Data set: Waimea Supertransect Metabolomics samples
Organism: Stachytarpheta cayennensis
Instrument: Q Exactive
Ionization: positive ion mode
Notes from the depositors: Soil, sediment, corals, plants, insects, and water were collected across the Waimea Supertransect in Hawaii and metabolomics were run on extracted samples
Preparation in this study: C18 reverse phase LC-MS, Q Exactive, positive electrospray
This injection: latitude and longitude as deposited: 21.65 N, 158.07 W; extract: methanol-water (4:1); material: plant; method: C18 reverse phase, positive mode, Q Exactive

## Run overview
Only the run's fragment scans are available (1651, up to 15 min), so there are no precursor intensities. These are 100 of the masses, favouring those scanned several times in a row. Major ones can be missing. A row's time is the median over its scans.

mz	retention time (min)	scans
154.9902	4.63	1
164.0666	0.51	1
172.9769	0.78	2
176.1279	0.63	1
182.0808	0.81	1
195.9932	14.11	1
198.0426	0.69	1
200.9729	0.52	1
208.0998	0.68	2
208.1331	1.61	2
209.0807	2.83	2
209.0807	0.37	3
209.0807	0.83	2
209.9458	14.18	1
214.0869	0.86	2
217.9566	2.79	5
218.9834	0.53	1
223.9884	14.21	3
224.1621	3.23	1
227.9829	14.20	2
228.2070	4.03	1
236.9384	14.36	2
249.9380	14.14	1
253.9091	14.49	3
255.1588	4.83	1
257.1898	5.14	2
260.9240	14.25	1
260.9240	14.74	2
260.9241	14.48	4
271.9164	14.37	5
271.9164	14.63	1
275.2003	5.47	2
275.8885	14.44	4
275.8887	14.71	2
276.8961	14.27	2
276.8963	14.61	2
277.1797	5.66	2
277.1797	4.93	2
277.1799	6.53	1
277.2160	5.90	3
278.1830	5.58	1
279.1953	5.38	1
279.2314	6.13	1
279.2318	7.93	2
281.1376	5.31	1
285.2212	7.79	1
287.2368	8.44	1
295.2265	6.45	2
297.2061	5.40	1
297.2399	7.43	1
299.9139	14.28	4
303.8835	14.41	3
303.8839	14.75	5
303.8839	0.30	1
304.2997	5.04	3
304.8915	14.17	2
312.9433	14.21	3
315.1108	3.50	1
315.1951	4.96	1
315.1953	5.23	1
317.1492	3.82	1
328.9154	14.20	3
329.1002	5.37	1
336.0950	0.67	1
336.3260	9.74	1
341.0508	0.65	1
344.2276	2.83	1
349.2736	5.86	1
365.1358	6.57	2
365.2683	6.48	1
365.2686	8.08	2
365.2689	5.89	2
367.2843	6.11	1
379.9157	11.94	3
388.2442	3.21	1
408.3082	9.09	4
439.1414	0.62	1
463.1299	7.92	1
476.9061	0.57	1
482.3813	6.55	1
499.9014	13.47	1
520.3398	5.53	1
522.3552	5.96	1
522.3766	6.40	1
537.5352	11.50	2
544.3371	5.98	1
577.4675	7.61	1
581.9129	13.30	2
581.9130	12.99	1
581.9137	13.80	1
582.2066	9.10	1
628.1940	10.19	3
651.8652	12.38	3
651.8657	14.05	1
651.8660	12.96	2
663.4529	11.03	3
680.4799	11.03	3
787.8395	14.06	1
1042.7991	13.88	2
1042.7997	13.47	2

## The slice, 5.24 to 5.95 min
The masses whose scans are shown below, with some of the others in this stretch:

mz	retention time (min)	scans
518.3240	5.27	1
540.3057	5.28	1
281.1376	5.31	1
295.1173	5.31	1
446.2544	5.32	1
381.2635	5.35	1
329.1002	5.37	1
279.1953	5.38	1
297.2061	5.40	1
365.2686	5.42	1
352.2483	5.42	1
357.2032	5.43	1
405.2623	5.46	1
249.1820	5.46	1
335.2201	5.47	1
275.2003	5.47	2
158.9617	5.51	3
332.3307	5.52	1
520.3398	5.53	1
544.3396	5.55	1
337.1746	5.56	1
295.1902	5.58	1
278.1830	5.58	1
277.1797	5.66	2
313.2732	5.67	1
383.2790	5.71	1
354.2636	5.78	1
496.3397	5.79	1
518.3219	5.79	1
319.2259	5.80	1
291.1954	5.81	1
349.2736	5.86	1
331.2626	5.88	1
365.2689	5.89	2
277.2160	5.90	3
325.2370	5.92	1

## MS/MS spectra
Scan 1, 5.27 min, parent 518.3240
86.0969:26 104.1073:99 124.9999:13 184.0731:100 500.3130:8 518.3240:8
Lipid: LPC 18:3 (C26H48NO7P, [M+H]+). Double-bond position and branching are not determined.
Assigned peaks: 86.0969: C5H12N+; 104.1073: C5H14NO+; 124.9999: C2H6O4P+; 184.0731: C5H15NO4P+; 500.3130: C26H47NO6P+; 518.3240: C26H49NO7P+ (precursor)

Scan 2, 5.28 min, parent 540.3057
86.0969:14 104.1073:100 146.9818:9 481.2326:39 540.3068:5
Elutes with scan 1, and together they fit one molecule, C26H48NO7P, as [M+H]+ there and [M+Na]+ here. So this ion is probably C26H48NNaO7P+.
Assigned peaks: 86.0969: C5H12N+; 104.1073: C5H14NO+; 146.9818: C2H5NaO4P+; 481.2326: C23H39NaO7P+; 540.3068: C26H48NNaO7P+ (precursor)

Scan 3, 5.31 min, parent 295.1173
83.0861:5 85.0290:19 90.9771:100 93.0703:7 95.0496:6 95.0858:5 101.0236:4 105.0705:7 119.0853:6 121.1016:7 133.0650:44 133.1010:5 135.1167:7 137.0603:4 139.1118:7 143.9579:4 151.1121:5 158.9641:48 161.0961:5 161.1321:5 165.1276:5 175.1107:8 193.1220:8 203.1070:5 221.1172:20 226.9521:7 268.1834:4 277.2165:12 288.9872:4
Ion formula C15H19O6+; adduct and structure open. A better scan would help confirm this. Much of the strong signal is not assigned to this ion.

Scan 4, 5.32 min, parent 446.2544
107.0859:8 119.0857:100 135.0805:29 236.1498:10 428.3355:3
Likely formula C25H32O6 ([M+NH4]+, ion C25H36NO6+). (p = 0.89).
Assigned peaks: 107.0859: C8H11+; 119.0857: C9H11+; 135.0805: C9H11O+; 236.1498: C10H22NO5+
Candidates for C25H32O6 [M+NH4]+, with the chance of each: Cc1ccc(C2OC(C(O)CO)C3OC(c4ccc(C)c(C)c4)OC(C)C3O2)cc1C (13%); Cc1ccc(C2OC3COC(c4ccc(C(C)C)cc4)OC3C(C(O)CO)O2)cc1C (9%); Cc1ccc(C2OCC3OC(c4ccc(C(C)C)cc4)OC(C(O)CO)C3O2)cc1C (5%); other (73%)

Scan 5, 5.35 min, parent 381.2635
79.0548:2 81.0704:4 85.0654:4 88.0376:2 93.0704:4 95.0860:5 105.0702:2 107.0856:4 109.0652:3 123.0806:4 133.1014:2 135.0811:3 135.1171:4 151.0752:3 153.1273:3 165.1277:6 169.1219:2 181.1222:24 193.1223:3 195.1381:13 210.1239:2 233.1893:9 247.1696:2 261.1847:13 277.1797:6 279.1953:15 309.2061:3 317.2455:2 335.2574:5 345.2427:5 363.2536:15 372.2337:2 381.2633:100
Ion formula C22H37O5+; adduct and structure open. (p = 0.99).
Assigned peaks: 79.0548: C6H7+; 81.0704: C6H9+; 85.0654: C5H9O+; 93.0704: C7H9+; 95.0860: C7H11+; 105.0702: C8H9+; 107.0856: C8H11+; 109.0652: C7H9O+; 123.0806: C8H11O+; 133.1014: C10H13+; 135.0811: C9H11O+; 135.1171: C10H15+; 151.0752: C9H11O2+; 153.1273: C10H17O+; 165.1277: C11H17O+; 169.1219: C10H17O2+; 181.1222: C11H17O2+; 193.1223: C12H17O2+; 195.1381: C12H19O2+; 247.1696: C16H23O2+; 261.1847: C17H25O2+; 277.1797: C17H25O3+; 279.1953: C17H27O3+; 309.2061: C18H29O4+; 335.2574: C21H35O3+; 345.2427: C22H33O3+; 363.2536: C22H35O4+; 381.2633: C22H37O5+ (precursor)

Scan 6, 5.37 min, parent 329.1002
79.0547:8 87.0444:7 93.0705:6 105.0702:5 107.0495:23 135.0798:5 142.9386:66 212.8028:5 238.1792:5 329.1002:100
Unknown.

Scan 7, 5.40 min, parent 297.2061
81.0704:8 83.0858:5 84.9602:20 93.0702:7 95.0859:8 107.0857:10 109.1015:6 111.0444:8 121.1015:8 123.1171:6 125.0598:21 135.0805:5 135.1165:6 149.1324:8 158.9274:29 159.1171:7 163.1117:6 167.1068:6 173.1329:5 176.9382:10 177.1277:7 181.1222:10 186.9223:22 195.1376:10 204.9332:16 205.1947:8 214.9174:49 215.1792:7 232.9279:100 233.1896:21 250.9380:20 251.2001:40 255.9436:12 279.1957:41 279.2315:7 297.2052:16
Ion formula C17H29O4+; adduct and structure open. A better scan would help confirm this. Much of the strong signal is not assigned to this ion.

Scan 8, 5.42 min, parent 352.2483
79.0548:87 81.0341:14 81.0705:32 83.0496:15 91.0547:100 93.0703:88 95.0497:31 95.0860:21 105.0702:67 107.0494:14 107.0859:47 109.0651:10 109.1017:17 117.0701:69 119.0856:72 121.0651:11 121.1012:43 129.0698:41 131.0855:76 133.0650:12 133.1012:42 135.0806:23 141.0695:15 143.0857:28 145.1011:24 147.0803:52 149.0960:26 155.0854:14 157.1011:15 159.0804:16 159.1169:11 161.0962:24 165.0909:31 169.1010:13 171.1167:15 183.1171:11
Likely formula C20H30O4 ([M+NH4]+, ion C20H34NO4+). (p = 0.98).
Assigned peaks: 79.0548: C6H7+; 81.0341: C5H5O+; 81.0705: C6H9+; 83.0496: C5H7O+; 91.0547: C7H7+; 93.0703: C7H9+; 95.0497: C6H7O+; 95.0860: C7H11+; 105.0702: C8H9+; 107.0494: C7H7O+; 107.0859: C8H11+; 109.0651: C7H9O+; 109.1017: C8H13+; 117.0701: C9H9+; 119.0856: C9H11+; 121.0651: C8H9O+; 121.1012: C9H13+; 129.0698: C10H9+; 131.0855: C10H11+; 133.0650: C9H9O+; 133.1012: C10H13+; 135.0806: C9H11O+; 141.0695: C11H9+; 143.0857: C11H11+; 145.1011: C11H13+; 147.0803: C10H11O+; 149.0960: C10H13O+; 155.0854: C12H11+; 157.1011: C12H13+; 159.0804: C11H11O+; 159.1169: C12H15+; 161.0962: C11H13O+; 165.0909: C10H13O2+; 169.1010: C13H13+; 171.1167: C13H15+; 183.1171: C14H15+

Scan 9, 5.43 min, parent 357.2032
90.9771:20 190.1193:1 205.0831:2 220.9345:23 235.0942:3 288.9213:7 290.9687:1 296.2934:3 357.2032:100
Elutes with scan 8, and together they fit one molecule, C20H30O4, as [M+NH4]+ there and [M+Na]+ here. The ion is then C20H30NaO4+.

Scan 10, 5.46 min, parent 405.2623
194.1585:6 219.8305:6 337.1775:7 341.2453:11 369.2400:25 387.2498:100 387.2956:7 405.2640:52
Likely formula C22H38O5 ([M+Na]+, ion C22H38NaO5+). (p = 0.95). Likely class: Fatty Acyls.
Assigned peaks: 341.2453: C21H34NaO2+; 387.2498: C22H36NaO4+; 405.2640: C22H38NaO5+ (precursor)
Candidates for C22H38O5 [M+Na]+, with the chance of each: CCCCCCC=CC1C(CC=CCCC(O)(O)C(=O)O)CCC1COC (7%); 15(R)-15-methyl Prostaglandin F2-alpha methyl ester, CCCCCC(C)(O)C=CC1C(O)CC(O)C1CC=CCCCC(=O)OC (4%); CCCC(C)(C)CCC=CC1CCC(=O)C1CCCCCC(O)(O)C(=O)O (4%); 16,16-dimethyl Prostaglandin E1, CCCCC(C)(C)C(O)C=CC1C(O)CC(=O)C1CCCCCCC(=O)O (3%); other (82%)

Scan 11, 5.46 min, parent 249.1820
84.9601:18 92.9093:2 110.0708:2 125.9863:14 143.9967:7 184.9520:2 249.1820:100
Ion formula C14H26NaO2+; adduct and structure open. This ion alone may not settle the call.

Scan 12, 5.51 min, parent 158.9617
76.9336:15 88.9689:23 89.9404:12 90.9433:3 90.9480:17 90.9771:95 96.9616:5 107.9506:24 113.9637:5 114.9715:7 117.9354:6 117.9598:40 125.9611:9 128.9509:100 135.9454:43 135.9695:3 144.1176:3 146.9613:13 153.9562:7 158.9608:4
Likely salt cluster ion. (p = 0.80)

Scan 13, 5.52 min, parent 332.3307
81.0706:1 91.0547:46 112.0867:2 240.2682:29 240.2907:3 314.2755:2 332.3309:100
Ion formula C23H42N+; adduct and structure open. (p = 1.00). Likely class: Benzene and substituted derivatives.
Assigned peaks: 91.0547: C7H7+; 240.2682: C16H34N+; 332.3309: C23H42N+ (precursor)

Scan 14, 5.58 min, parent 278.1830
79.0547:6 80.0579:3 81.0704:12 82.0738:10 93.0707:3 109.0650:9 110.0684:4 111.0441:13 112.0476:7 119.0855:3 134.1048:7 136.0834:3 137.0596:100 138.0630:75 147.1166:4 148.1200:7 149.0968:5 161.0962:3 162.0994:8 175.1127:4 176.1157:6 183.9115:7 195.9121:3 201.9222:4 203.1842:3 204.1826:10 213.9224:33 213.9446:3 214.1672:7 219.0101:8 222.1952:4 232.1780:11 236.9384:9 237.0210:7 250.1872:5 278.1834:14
Ion formula C17H25O3+; adduct and structure open. The selected precursor is its M+1 isotope peak.

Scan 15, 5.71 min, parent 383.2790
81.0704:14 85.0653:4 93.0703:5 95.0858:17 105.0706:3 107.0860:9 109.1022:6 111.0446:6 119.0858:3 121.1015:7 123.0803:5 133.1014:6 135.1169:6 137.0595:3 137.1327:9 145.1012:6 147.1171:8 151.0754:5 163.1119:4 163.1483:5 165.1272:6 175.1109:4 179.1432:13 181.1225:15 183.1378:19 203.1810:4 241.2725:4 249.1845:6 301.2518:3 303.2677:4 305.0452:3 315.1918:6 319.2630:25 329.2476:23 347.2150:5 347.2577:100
Ion formula C22H39O5+; adduct and structure open. (p = 1.00).
Assigned peaks: 81.0704: C6H9+; 85.0653: C5H9O+; 93.0703: C7H9+; 95.0858: C7H11+; 107.0860: C8H11+; 109.1022: C8H13+; 111.0446: C6H7O2+; 121.1015: C9H13+; 123.0803: C8H11O+; 133.1014: C10H13+; 135.1169: C10H15+; 137.1327: C10H17+; 145.1012: C11H13+; 147.1171: C11H15+; 151.0754: C9H11O2+; 163.1119: C11H15O+; 163.1483: C12H19+; 165.1272: C11H17O+; 179.1432: C12H19O+; 181.1225: C11H17O2+; 183.1378: C11H19O2+; 249.1845: C16H25O2+; 319.2630: C21H35O2+; 329.2476: C22H33O2+; 347.2577: C22H35O3+

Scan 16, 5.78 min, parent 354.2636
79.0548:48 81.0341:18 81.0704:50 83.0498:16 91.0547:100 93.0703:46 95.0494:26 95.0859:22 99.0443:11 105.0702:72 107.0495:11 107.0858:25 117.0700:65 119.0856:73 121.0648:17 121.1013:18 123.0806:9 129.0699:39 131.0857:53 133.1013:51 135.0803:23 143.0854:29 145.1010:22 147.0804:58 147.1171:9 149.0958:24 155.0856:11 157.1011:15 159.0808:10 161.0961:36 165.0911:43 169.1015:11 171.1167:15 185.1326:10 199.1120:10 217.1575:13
Ion formula C20H36NO4+; adduct and structure open. (p = 1.00).
Assigned peaks: 79.0548: C6H7+; 81.0341: C5H5O+; 81.0704: C6H9+; 83.0498: C5H7O+; 91.0547: C7H7+; 93.0703: C7H9+; 95.0494: C6H7O+; 95.0859: C7H11+; 99.0443: C5H7O2+; 105.0702: C8H9+; 107.0495: C7H7O+; 107.0858: C8H11+; 117.0700: C9H9+; 119.0856: C9H11+; 121.0648: C8H9O+; 121.1013: C9H13+; 123.0806: C8H11O+; 129.0699: C10H9+; 131.0857: C10H11+; 133.1013: C10H13+; 135.0803: C9H11O+; 143.0854: C11H11+; 145.1010: C11H13+; 147.0804: C10H11O+; 147.1171: C11H15+; 149.0958: C10H13O+; 155.0856: C12H11+; 157.1011: C12H13+; 159.0808: C11H11O+; 161.0961: C11H13O+; 165.0911: C10H13O2+; 169.1015: C13H13+; 171.1167: C13H15+; 185.1326: C14H17+

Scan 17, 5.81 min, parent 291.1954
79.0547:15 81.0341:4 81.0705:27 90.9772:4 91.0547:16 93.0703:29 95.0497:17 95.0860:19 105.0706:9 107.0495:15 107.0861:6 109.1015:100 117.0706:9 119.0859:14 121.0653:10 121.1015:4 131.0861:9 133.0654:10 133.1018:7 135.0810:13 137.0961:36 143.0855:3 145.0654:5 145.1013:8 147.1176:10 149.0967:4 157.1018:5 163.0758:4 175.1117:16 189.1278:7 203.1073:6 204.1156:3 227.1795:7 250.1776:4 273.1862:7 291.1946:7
A weak lead: FA 18:5;O, C18H26O3, [M+H]+. (p = 0.55).
Assigned peaks: 79.0547: C6H7+; 81.0341: C5H5O+; 81.0705: C6H9+; 91.0547: C7H7+; 93.0703: C7H9+; 95.0497: C6H7O+; 95.0860: C7H11+; 105.0706: C8H9+; 107.0495: C7H7O+; 107.0861: C8H11+; 109.1015: C8H13+; 117.0706: C9H9+; 119.0859: C9H11+; 121.0653: C8H9O+; 121.1015: C9H13+; 131.0861: C10H11+; 133.0654: C9H9O+; 133.1018: C10H13+; 135.0810: C9H11O+; 137.0961: C9H13O+; 145.0654: C10H9O+; 145.1013: C11H13+; 147.1176: C11H15+; 149.0967: C10H13O+; 157.1018: C12H13+; 175.1117: C12H15O+; 189.1278: C13H17O+; 203.1073: C13H15O2+; 227.1795: C17H23+; 273.1862: C18H25O2+; 291.1946: C18H27O3+ (precursor)

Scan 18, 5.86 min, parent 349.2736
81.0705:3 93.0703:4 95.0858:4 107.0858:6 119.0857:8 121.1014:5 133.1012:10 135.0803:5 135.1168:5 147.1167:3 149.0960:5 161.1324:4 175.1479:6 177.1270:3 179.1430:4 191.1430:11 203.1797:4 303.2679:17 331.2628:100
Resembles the [M+H-H2O]+ spectrum of FA 18:3 (m/z 261.2213); the precursor differs by +C4H8O2. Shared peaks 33, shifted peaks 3. That gives C22H37O3+. The link is tentative.
Assigned peaks: 81.0705: C6H9+; 93.0703: C7H9+; 95.0858: C7H11+; 107.0858: C8H11+; 119.0857: C9H11+; 121.1014: C9H13+; 133.1012: C10H13+; 135.0803: C9H11O+; 135.1168: C10H15+; 147.1167: C11H15+; 149.0960: C10H13O+; 161.1324: C12H17+; 175.1479: C13H19+; 177.1270: C12H17O+; 203.1797: C15H23+; 331.2628: C22H35O2+

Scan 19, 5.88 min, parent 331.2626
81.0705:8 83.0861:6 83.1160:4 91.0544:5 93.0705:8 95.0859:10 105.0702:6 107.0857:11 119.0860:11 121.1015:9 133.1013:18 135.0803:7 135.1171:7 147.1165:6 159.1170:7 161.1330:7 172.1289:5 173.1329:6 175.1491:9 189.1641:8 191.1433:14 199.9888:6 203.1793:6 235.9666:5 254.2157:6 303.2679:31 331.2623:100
Ion formula C22H35O2+; adduct and structure open. (p = 1.00).
Assigned peaks: 81.0705: C6H9+; 83.0861: C6H11+; 91.0544: C7H7+; 93.0705: C7H9+; 95.0859: C7H11+; 105.0702: C8H9+; 107.0857: C8H11+; 119.0860: C9H11+; 121.1015: C9H13+; 133.1013: C10H13+; 135.0803: C9H11O+; 135.1171: C10H15+; 147.1165: C11H15+; 159.1170: C12H15+; 161.1330: C12H17+; 173.1329: C13H17+; 175.1491: C13H19+; 189.1641: C14H21+; 191.1433: C13H19O+; 203.1793: C15H23+; 303.2679: C21H35O+; 331.2623: C22H35O2+ (precursor)

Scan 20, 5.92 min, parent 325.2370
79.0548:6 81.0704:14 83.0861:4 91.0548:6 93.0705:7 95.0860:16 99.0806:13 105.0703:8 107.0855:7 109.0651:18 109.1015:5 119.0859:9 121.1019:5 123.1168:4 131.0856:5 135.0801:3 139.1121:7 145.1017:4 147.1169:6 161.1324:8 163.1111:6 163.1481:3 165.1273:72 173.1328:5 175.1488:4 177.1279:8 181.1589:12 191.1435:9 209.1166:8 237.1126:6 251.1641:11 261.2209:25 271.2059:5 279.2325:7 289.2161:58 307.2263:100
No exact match. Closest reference: FA 18:2;O ([M+H]+ 297.2424), shifted by +27.9949 (+CO). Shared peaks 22, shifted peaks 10. Ion C19H33O4+, neutral C19H32O4. The formula is firmer than the structure.
Assigned peaks: 79.0548: C6H7+; 81.0704: C6H9+; 83.0861: C6H11+; 93.0705: C7H9+; 95.0860: C7H11+; 99.0806: C6H11O+; 105.0703: C8H9+; 107.0855: C8H11+; 109.0651: C7H9O+; 109.1015: C8H13+; 119.0859: C9H11+; 121.1019: C9H13+; 123.1168: C9H15+; 131.0856: C10H11+; 135.0801: C9H11O+; 139.1121: C9H15O+; 145.1017: C11H13+; 147.1169: C11H15+; 161.1324: C12H17+; 163.1111: C11H15O+; 163.1481: C12H19+; 165.1273: C11H17O+; 173.1328: C13H17+; 175.1488: C13H19+; 177.1279: C12H17O+; 181.1589: C12H21O+; 191.1435: C13H19O+; 251.1641: C15H23O3+; 261.2209: C18H29O+; 271.2059: C19H27O+; 279.2325: C18H31O2+; 289.2161: C19H29O2+; 307.2263: C19H31O3+

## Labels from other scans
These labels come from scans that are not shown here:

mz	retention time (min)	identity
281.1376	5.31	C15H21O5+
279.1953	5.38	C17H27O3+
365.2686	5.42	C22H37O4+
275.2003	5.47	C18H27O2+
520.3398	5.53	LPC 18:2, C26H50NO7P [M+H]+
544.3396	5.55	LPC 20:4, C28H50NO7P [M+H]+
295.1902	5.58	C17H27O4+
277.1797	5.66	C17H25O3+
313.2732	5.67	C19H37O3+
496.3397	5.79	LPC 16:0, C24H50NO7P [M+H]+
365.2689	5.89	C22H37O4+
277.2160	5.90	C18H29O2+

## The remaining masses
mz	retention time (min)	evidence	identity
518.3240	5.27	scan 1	LPC 18:3, C26H48NO7P [M+H]+
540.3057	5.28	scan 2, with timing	probably [M+Na]+ of the molecule that gives 518.3240 (LPC 18:3)
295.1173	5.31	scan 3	probably C15H19O6+ (the spectrum may be mixed)
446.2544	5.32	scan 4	probably C25H32O6 [M+NH4]+
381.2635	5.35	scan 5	C22H37O5+
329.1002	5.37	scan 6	no label
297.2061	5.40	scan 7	probably C17H29O4+ (the spectrum may be mixed)
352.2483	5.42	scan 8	probably C20H30O4 [M+NH4]+
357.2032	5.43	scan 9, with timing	probably [M+Na]+ of the molecule that gives 352.2483 (C20H30O4)
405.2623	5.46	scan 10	probably C22H38O5 [M+Na]+
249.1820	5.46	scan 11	probably C14H26NaO2+
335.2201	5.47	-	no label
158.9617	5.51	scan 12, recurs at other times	probably a salt cluster ion (perhaps background, or a peak's tail)
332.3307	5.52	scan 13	C23H42N+
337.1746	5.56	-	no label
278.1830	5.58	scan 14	perhaps an isotope peak of C17H25O3+
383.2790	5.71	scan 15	C22H39O5+
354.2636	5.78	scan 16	C20H36NO4+
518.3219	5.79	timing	probably [M+Na]+ of the molecule that gives 496.3397 (LPC 16:0)
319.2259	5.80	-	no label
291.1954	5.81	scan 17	tentatively FA 18:5;O, C18H26O3 [M+H]+
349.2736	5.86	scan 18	C22H37O3+
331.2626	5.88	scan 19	C22H35O2+
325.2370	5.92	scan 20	probably C19H32O4 [M+H]+

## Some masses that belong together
- At 5.27 min, 2 masses probably come from one molecule, LPC 18:3 (C26H48NO7P): 518.3240 [M+H]+ and 540.3057 [M+Na]+.
- At 5.42 min, 2 masses probably come from one molecule, C20H30O4: 352.2483 [M+NH4]+ and 357.2032 [M+Na]+.
- At 5.79 min, 2 masses probably come from one molecule, LPC 16:0 (C24H50NO7P): 496.3397 [M+H]+ and 518.3219 [M+Na]+.